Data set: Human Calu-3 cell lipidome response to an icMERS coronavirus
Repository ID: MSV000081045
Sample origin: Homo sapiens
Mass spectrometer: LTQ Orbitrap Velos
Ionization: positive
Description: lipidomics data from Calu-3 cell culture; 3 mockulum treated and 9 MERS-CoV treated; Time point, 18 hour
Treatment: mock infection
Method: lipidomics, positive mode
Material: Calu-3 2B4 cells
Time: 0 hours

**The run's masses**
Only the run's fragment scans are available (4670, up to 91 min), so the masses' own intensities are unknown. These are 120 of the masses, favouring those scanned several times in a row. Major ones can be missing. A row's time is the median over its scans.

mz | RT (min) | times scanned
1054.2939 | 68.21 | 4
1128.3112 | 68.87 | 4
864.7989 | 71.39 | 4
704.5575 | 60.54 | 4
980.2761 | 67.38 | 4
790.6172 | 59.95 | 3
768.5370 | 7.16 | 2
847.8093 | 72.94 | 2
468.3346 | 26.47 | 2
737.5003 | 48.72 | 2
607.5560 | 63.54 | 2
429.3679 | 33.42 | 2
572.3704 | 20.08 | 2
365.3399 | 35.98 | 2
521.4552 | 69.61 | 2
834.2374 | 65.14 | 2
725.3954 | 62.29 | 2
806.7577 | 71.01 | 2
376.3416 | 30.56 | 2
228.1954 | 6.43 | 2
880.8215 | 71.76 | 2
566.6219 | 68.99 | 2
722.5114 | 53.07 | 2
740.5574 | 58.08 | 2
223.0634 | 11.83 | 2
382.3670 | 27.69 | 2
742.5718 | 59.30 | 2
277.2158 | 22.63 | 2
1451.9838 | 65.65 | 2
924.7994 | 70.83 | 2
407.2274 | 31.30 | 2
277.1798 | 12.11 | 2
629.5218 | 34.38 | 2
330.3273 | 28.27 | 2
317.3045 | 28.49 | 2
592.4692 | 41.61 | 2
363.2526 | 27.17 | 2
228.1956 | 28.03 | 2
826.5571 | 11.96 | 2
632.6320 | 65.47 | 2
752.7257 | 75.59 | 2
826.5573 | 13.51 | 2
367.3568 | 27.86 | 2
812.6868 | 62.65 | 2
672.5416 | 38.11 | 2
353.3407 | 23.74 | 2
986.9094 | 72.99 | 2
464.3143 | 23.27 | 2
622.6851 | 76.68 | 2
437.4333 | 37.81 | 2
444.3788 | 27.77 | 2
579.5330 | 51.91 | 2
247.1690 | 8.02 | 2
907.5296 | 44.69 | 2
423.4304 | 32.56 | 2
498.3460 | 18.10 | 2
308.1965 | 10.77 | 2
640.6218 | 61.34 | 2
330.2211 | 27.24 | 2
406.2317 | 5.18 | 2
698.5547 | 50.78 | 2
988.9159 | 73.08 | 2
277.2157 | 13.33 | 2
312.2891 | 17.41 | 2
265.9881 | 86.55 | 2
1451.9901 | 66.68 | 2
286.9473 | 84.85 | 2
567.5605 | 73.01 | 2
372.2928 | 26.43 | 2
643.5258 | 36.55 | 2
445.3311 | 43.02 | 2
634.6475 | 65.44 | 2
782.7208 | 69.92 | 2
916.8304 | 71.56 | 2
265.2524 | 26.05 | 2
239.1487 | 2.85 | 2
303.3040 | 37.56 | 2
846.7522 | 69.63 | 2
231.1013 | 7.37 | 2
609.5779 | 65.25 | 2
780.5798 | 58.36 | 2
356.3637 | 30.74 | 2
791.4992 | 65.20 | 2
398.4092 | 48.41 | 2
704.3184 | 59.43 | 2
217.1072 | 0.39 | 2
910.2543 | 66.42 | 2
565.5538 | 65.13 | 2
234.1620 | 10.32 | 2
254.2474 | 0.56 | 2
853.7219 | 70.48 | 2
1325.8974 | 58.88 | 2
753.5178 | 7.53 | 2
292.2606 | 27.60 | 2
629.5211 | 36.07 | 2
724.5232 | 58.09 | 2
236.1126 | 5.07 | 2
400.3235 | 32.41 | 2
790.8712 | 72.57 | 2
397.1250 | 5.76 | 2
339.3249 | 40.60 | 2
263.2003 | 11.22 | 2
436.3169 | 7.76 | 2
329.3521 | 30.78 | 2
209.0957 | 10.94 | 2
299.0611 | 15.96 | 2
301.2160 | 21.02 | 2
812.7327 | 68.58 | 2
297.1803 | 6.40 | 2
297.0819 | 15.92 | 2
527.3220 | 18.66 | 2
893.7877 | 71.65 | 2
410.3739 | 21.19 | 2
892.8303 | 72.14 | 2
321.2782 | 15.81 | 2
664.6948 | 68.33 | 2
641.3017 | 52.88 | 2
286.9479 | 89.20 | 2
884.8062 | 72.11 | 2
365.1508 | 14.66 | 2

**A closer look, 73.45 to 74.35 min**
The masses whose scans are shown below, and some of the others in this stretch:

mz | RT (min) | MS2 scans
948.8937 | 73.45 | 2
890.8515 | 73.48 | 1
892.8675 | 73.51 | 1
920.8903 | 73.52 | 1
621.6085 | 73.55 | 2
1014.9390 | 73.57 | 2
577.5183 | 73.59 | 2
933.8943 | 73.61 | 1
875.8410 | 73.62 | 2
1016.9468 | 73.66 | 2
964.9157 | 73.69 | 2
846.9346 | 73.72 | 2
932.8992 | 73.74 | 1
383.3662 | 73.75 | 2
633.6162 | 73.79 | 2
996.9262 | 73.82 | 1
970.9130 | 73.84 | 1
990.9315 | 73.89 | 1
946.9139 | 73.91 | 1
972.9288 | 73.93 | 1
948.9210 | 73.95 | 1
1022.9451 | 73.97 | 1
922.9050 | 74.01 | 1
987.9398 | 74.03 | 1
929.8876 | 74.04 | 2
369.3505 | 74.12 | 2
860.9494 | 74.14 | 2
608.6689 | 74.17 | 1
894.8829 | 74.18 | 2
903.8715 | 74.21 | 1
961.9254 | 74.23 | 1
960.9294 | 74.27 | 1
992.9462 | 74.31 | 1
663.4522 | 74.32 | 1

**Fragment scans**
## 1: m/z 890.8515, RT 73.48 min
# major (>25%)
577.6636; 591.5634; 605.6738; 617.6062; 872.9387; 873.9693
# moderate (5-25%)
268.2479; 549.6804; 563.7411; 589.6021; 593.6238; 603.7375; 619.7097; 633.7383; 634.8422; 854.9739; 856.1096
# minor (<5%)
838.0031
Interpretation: Tentative composition C57H112NO5+.

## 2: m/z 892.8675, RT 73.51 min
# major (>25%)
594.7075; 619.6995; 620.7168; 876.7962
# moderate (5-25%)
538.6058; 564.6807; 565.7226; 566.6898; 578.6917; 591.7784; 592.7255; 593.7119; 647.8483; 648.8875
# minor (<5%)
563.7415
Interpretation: Tentative composition C57H114NO5+. A better scan would help confirm this.

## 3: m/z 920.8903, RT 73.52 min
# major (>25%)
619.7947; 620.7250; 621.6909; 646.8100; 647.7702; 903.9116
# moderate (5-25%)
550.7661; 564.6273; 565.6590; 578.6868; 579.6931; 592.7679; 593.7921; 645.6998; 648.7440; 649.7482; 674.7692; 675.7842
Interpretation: Tentative composition C59H116NO5+. What was isolated is the M+2 isotope of that ion.

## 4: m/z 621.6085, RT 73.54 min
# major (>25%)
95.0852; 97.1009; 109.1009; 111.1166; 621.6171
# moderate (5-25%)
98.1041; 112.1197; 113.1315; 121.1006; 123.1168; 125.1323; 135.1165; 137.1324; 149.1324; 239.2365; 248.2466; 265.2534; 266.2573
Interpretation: Ranked ion formulas (unconfirmed): C43H77N2+, score 0.12. By mass alone: 149.1324 C11H17+, 137.1324 C10H17+, 135.1165 C10H15+, 125.1323 C9H17+, 123.1168 C9H15+, 121.1006 C9H13+, 111.1166 C8H15+, 109.1009 C8H13+, 97.1009 C7H13+, 95.0852 C7H11+.

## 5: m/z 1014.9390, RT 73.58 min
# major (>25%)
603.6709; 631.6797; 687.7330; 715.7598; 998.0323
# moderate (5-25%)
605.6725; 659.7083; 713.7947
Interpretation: Ion formula C65H124NO6+; adduct and structure open. A better scan would help confirm this.

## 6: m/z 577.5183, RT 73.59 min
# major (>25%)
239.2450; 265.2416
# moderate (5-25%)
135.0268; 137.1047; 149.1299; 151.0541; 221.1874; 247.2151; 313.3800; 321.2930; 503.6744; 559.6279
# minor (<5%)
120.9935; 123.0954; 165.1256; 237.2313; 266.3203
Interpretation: Tentative composition C37H69O4+. Much of the strong signal is not assigned to this ion.

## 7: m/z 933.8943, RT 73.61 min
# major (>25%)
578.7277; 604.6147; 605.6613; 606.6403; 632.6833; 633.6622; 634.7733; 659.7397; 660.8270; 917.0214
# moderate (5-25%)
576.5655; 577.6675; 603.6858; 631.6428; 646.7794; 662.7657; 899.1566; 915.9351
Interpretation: Tentative composition C59H117N2O5+. A better scan would help confirm this.

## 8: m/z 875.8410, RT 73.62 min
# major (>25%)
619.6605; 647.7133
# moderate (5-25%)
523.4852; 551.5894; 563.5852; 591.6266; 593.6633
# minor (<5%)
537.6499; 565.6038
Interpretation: Tentative composition C57H111O5+. A better scan would help confirm this.

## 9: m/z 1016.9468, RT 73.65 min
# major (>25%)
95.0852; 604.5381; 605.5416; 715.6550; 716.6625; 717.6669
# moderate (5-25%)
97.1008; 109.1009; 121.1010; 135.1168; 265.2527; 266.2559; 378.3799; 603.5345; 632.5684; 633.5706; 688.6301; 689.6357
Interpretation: Tentative composition C65H124NO6+. What was isolated is the M+2 isotope of that ion.

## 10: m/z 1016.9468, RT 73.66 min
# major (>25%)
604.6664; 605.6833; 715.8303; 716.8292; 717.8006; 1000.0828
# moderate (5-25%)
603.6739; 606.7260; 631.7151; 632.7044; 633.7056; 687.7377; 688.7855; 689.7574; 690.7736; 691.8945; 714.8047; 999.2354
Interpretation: Tentative composition C65H124NO6+. What was isolated is the M+2 isotope of that ion.

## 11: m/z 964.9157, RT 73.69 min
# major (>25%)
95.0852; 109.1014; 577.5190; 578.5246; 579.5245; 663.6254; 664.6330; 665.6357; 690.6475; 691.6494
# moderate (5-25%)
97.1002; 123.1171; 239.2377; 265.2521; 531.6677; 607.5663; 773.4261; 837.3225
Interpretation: By mass alone: 123.1171 C9H15+, 109.1014 C8H13+, 95.0852 C7H11+.

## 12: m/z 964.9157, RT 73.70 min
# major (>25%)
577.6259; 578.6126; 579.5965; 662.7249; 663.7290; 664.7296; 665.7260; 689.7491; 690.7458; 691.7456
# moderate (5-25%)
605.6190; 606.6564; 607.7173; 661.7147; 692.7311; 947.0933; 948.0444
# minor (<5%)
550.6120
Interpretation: Tentative composition C61H120NO6+. What was isolated is the M+2 isotope of that ion.

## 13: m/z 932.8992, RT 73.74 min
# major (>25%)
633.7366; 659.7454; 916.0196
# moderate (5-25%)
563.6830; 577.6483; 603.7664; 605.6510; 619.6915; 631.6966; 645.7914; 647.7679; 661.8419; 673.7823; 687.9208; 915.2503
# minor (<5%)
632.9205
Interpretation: Tentative composition C60H118NO5+.

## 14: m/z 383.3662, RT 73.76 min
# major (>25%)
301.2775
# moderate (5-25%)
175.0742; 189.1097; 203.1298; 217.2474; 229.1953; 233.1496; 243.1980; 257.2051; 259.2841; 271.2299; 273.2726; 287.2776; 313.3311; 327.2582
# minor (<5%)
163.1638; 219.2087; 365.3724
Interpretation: Ion formula C28H47+; adduct and structure open. A better scan would help confirm this. Much of the strong signal is not assigned to this ion.

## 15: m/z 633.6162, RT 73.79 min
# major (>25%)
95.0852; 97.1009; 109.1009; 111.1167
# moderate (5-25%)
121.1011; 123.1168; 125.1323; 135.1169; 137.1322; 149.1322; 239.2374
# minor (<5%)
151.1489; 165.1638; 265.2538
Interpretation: Ranked ion formulas (unconfirmed): C42H81O3+, score 0.81. Top candidate: [M+H]+ of C42H80O3. Assuming C42H81O3+: assigned product ions: 239.2374 C16H31O+, 165.1638 C12H21+, 151.1489 C11H19+, 149.1322 C11H17+, 137.1322 C10H17+, 135.1169 C10H15+, 125.1323 C9H17+, 123.1168 C9H15+, 121.1011 C9H13+, 111.1167 C8H15+, 109.1009 C8H13+, 97.1009 C7H13+, 95.0852 C7H11+.

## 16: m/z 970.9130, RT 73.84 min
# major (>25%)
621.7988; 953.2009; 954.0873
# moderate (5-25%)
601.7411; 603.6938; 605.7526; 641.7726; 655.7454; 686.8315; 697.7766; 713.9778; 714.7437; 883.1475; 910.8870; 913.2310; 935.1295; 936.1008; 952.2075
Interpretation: Tentative composition C63H120NO5+. A better scan would help confirm this.

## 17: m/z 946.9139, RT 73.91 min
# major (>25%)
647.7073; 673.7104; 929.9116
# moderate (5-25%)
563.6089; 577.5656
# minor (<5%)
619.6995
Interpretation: Tentative composition C61H120NO5+. A better scan would help confirm this. (p = 0.90).
Peak assignments:
647.7073: C45H91O+

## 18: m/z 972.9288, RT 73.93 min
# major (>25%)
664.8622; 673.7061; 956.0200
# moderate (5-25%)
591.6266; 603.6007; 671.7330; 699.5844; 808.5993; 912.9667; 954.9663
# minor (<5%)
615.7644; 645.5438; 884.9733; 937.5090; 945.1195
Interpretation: Tentative composition C63H122NO5+. A better scan would help confirm this.

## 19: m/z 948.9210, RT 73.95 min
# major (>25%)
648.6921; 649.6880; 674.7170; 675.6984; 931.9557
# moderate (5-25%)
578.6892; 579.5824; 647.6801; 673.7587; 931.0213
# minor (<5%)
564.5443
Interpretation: Tentative composition C61H120NO5+. What was isolated is the M+2 isotope of that ion. (p = 0.66)

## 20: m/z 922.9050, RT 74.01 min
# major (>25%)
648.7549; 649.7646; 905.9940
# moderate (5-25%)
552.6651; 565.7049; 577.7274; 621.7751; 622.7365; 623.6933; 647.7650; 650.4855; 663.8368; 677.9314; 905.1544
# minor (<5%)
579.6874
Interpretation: Tentative composition C59H118NO5+. What was isolated is the M+2 isotope of that ion.

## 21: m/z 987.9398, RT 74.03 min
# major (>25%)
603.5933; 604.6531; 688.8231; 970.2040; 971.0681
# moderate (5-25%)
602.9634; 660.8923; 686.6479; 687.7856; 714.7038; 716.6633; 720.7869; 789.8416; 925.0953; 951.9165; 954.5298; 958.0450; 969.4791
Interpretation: Tentative composition C63H123N2O5+. This ion alone may not settle the call.

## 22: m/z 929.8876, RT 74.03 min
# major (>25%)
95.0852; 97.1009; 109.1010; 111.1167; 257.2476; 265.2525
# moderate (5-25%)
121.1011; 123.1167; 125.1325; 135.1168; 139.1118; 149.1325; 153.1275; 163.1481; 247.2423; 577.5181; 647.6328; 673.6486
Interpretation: Ion C61H117O5+, likely [M+H]+ of C61H116O5; structure open. (p = 0.81).
Peak assignments:
673.6486: C45H85O3+
647.6328: C43H83O3+
577.5181: C37H69O4+
265.2525: C18H33O+
257.2476: C16H33O2+
247.2423: C18H31+
163.1481: C12H19+
153.1275: C10H17O+
149.1325: C11H17+
139.1118: C9H15O+
135.1168: C10H15+
125.1325: C9H17+
123.1167: C9H15+
121.1011: C9H13+
111.1167: C8H15+
109.1010: C8H13+
97.1009: C7H13+
95.0852: C7H11+

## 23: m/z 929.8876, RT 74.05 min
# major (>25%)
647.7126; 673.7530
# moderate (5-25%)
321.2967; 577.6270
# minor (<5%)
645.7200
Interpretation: Tentative composition C61H117O5+. A better scan would help confirm this.

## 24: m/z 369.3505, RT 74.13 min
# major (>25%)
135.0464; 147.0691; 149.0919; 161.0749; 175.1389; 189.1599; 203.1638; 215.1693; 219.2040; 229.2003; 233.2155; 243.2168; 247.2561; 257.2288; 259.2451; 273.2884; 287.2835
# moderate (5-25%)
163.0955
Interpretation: Ion formula C27H45+; adduct and structure open. A better scan would help confirm this. Much of the strong signal is not assigned to this ion.

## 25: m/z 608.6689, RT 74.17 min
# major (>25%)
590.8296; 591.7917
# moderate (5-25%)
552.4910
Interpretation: Reads as inorganic or metal-containing ion. A better scan would help confirm this. (p = 0.78)

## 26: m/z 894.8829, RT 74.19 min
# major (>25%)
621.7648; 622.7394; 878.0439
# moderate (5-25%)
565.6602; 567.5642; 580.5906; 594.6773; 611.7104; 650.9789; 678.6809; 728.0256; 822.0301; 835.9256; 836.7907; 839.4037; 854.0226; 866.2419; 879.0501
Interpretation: Tentative composition C57H116NO5+. A better scan would help confirm this. Much of the strong signal is not assigned to this ion.

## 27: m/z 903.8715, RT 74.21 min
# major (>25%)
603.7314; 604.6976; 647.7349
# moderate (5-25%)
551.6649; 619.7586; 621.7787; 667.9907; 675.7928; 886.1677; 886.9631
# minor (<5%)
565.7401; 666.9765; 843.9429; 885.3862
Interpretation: Tentative composition C59H115O5+. A better scan would help confirm this. Much of the strong signal is not assigned to this ion.

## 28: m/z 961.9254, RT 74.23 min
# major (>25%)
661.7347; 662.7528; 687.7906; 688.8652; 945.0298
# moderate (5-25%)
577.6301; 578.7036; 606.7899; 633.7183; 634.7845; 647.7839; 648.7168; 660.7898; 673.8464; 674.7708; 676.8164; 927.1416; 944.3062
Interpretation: Tentative composition C61H121N2O5+. This ion alone may not settle the call.

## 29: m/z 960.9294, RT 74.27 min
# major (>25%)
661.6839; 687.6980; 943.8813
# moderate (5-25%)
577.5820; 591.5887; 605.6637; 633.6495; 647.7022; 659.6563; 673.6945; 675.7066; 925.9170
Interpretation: Tentative composition C62H122NO5+. (p = 0.55).
Structure candidates for C62H121NO5 [M+H]+, most likely first:
CCCCCCCCCCCCCCCCCCCCCCCCC=CC(O)C(CO)NC(=O)CCCCCCCCCCCCCCCCOC(=O)CCCCCCCCCCCCCCC: 0.06
CCCCCCCCCCCCCCCCCCCCCCCC=CC(O)C(CO)NC(=O)CCCCCCCCCCCCCCCCCOC(=O)CCCCCCCCCCCCCCC: 0.05
CCCCCCCCCCCCCCCCCCCCCCCCCC=CC(O)C(CO)NC(=O)CCCCCCCCCCCCCCCOC(=O)CCCCCCCCCCCCCCC: 0.04
CCCCCCCCCCCCCCCCCCCCCC=CC(O)C(CO)NC(=O)CCCCCCCCCCCCCCCCCCCOC(=O)CCCCCCCCCCCCCCC: 0.04
none of these: 0.81
Peak assignments:
687.6980: C47H91O2+
661.6839: C45H89O2+

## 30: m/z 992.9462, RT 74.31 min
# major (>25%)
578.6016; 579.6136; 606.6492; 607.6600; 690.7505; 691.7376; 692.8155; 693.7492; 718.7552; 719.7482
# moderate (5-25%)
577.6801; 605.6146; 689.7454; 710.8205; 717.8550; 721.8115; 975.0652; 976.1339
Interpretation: Tentative composition C63H124NO6+. What was isolated is the M+2 isotope of that ion. (p = 0.52)

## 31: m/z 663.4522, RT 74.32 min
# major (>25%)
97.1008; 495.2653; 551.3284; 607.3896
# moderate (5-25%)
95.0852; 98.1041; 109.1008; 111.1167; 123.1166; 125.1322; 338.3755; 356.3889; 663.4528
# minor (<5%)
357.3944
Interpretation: Tentatively Tris(2,4-di-tert-butylphenyl)phosphate, CC(C)(C)c1ccc(OP(=O)(Oc2ccc(C(C)(C)C)cc2C(C)(C)C)Oc2ccc(C(C)(C)C)cc2C(C)(C)C)c(C(C)(C)C)c1 (C42H63O4P, [M+H]+). (p = 0.63).
Structure candidates for C42H63O4P [M+H]+, most likely first:
Tris(2,4-di-tert-butylphenyl)phosphate, CC(C)(C)c1ccc(OP(=O)(Oc2ccc(C(C)(C)C)cc2C(C)(C)C)Oc2ccc(C(C)(C)C)cc2C(C)(C)C)c(C(C)(C)C)c1: 0.63
none of these: 0.37
Peak assignments:
663.4528: precursor
607.3896: C38H56O4P+ loss of C4H8
551.3284: C34H48O4P+ loss of C8H16
495.2653: C30H40O4P+ loss of C12H24
125.1322: C9H17+
123.1166: C9H15+
111.1167: C8H15+
109.1008: C8H13+
97.1008: C7H13+
95.0852: C7H11+

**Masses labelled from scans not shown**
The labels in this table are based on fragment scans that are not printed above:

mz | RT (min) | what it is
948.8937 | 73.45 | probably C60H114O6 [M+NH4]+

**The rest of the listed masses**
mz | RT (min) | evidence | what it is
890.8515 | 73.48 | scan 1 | tentatively C57H112NO5+
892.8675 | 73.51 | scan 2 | tentatively C57H114NO5+
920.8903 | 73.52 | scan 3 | perhaps an isotope peak of C59H116NO5+
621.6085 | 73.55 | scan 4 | not assigned
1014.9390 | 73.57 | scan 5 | probably C65H124NO6+
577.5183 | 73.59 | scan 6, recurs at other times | tentatively C37H69O4+ (the spectrum may be mixed) (perhaps background, or a peak's tail)
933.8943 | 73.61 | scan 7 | tentatively C59H117N2O5+
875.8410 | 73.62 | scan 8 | tentatively C57H111O5+
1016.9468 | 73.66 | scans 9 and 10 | perhaps an isotope peak of C65H124NO6+
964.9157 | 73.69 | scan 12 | perhaps an isotope peak of C61H120NO6+
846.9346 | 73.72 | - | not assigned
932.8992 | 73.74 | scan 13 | tentatively C60H118NO5+
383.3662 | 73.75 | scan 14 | probably C28H47+ (the spectrum may be mixed)
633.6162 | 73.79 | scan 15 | not assigned
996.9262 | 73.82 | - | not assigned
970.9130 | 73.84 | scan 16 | tentatively C63H120NO5+
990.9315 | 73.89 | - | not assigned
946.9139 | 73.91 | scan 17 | tentatively C61H120NO5+
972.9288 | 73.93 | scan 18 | tentatively C63H122NO5+
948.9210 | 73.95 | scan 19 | perhaps an isotope peak of C61H120NO5+
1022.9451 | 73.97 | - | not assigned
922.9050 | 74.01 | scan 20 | perhaps an isotope peak of C59H118NO5+
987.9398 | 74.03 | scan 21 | tentatively C63H123N2O5+
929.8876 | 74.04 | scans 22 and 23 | probably C61H116O5 [M+H]+
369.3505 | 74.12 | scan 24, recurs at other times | probably C27H45+ (the spectrum may be mixed) (perhaps background, or a peak's tail)
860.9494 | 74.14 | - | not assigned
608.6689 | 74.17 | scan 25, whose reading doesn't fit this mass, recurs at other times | not assigned (perhaps background, or a peak's tail)
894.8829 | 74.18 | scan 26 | tentatively C57H116NO5+ (the spectrum may be mixed)
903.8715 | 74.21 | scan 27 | tentatively C59H115O5+ (the spectrum may be mixed)
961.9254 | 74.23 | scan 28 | tentatively C61H121N2O5+
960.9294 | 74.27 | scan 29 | tentatively C62H122NO5+
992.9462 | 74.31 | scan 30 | perhaps an isotope peak of C63H124NO6+
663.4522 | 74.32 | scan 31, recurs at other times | tentatively Tris(2,4-di-tert-butylphenyl)phosphate, C42H63O4P [M+H]+, usually a lab contaminant (perhaps background, or a peak's tail)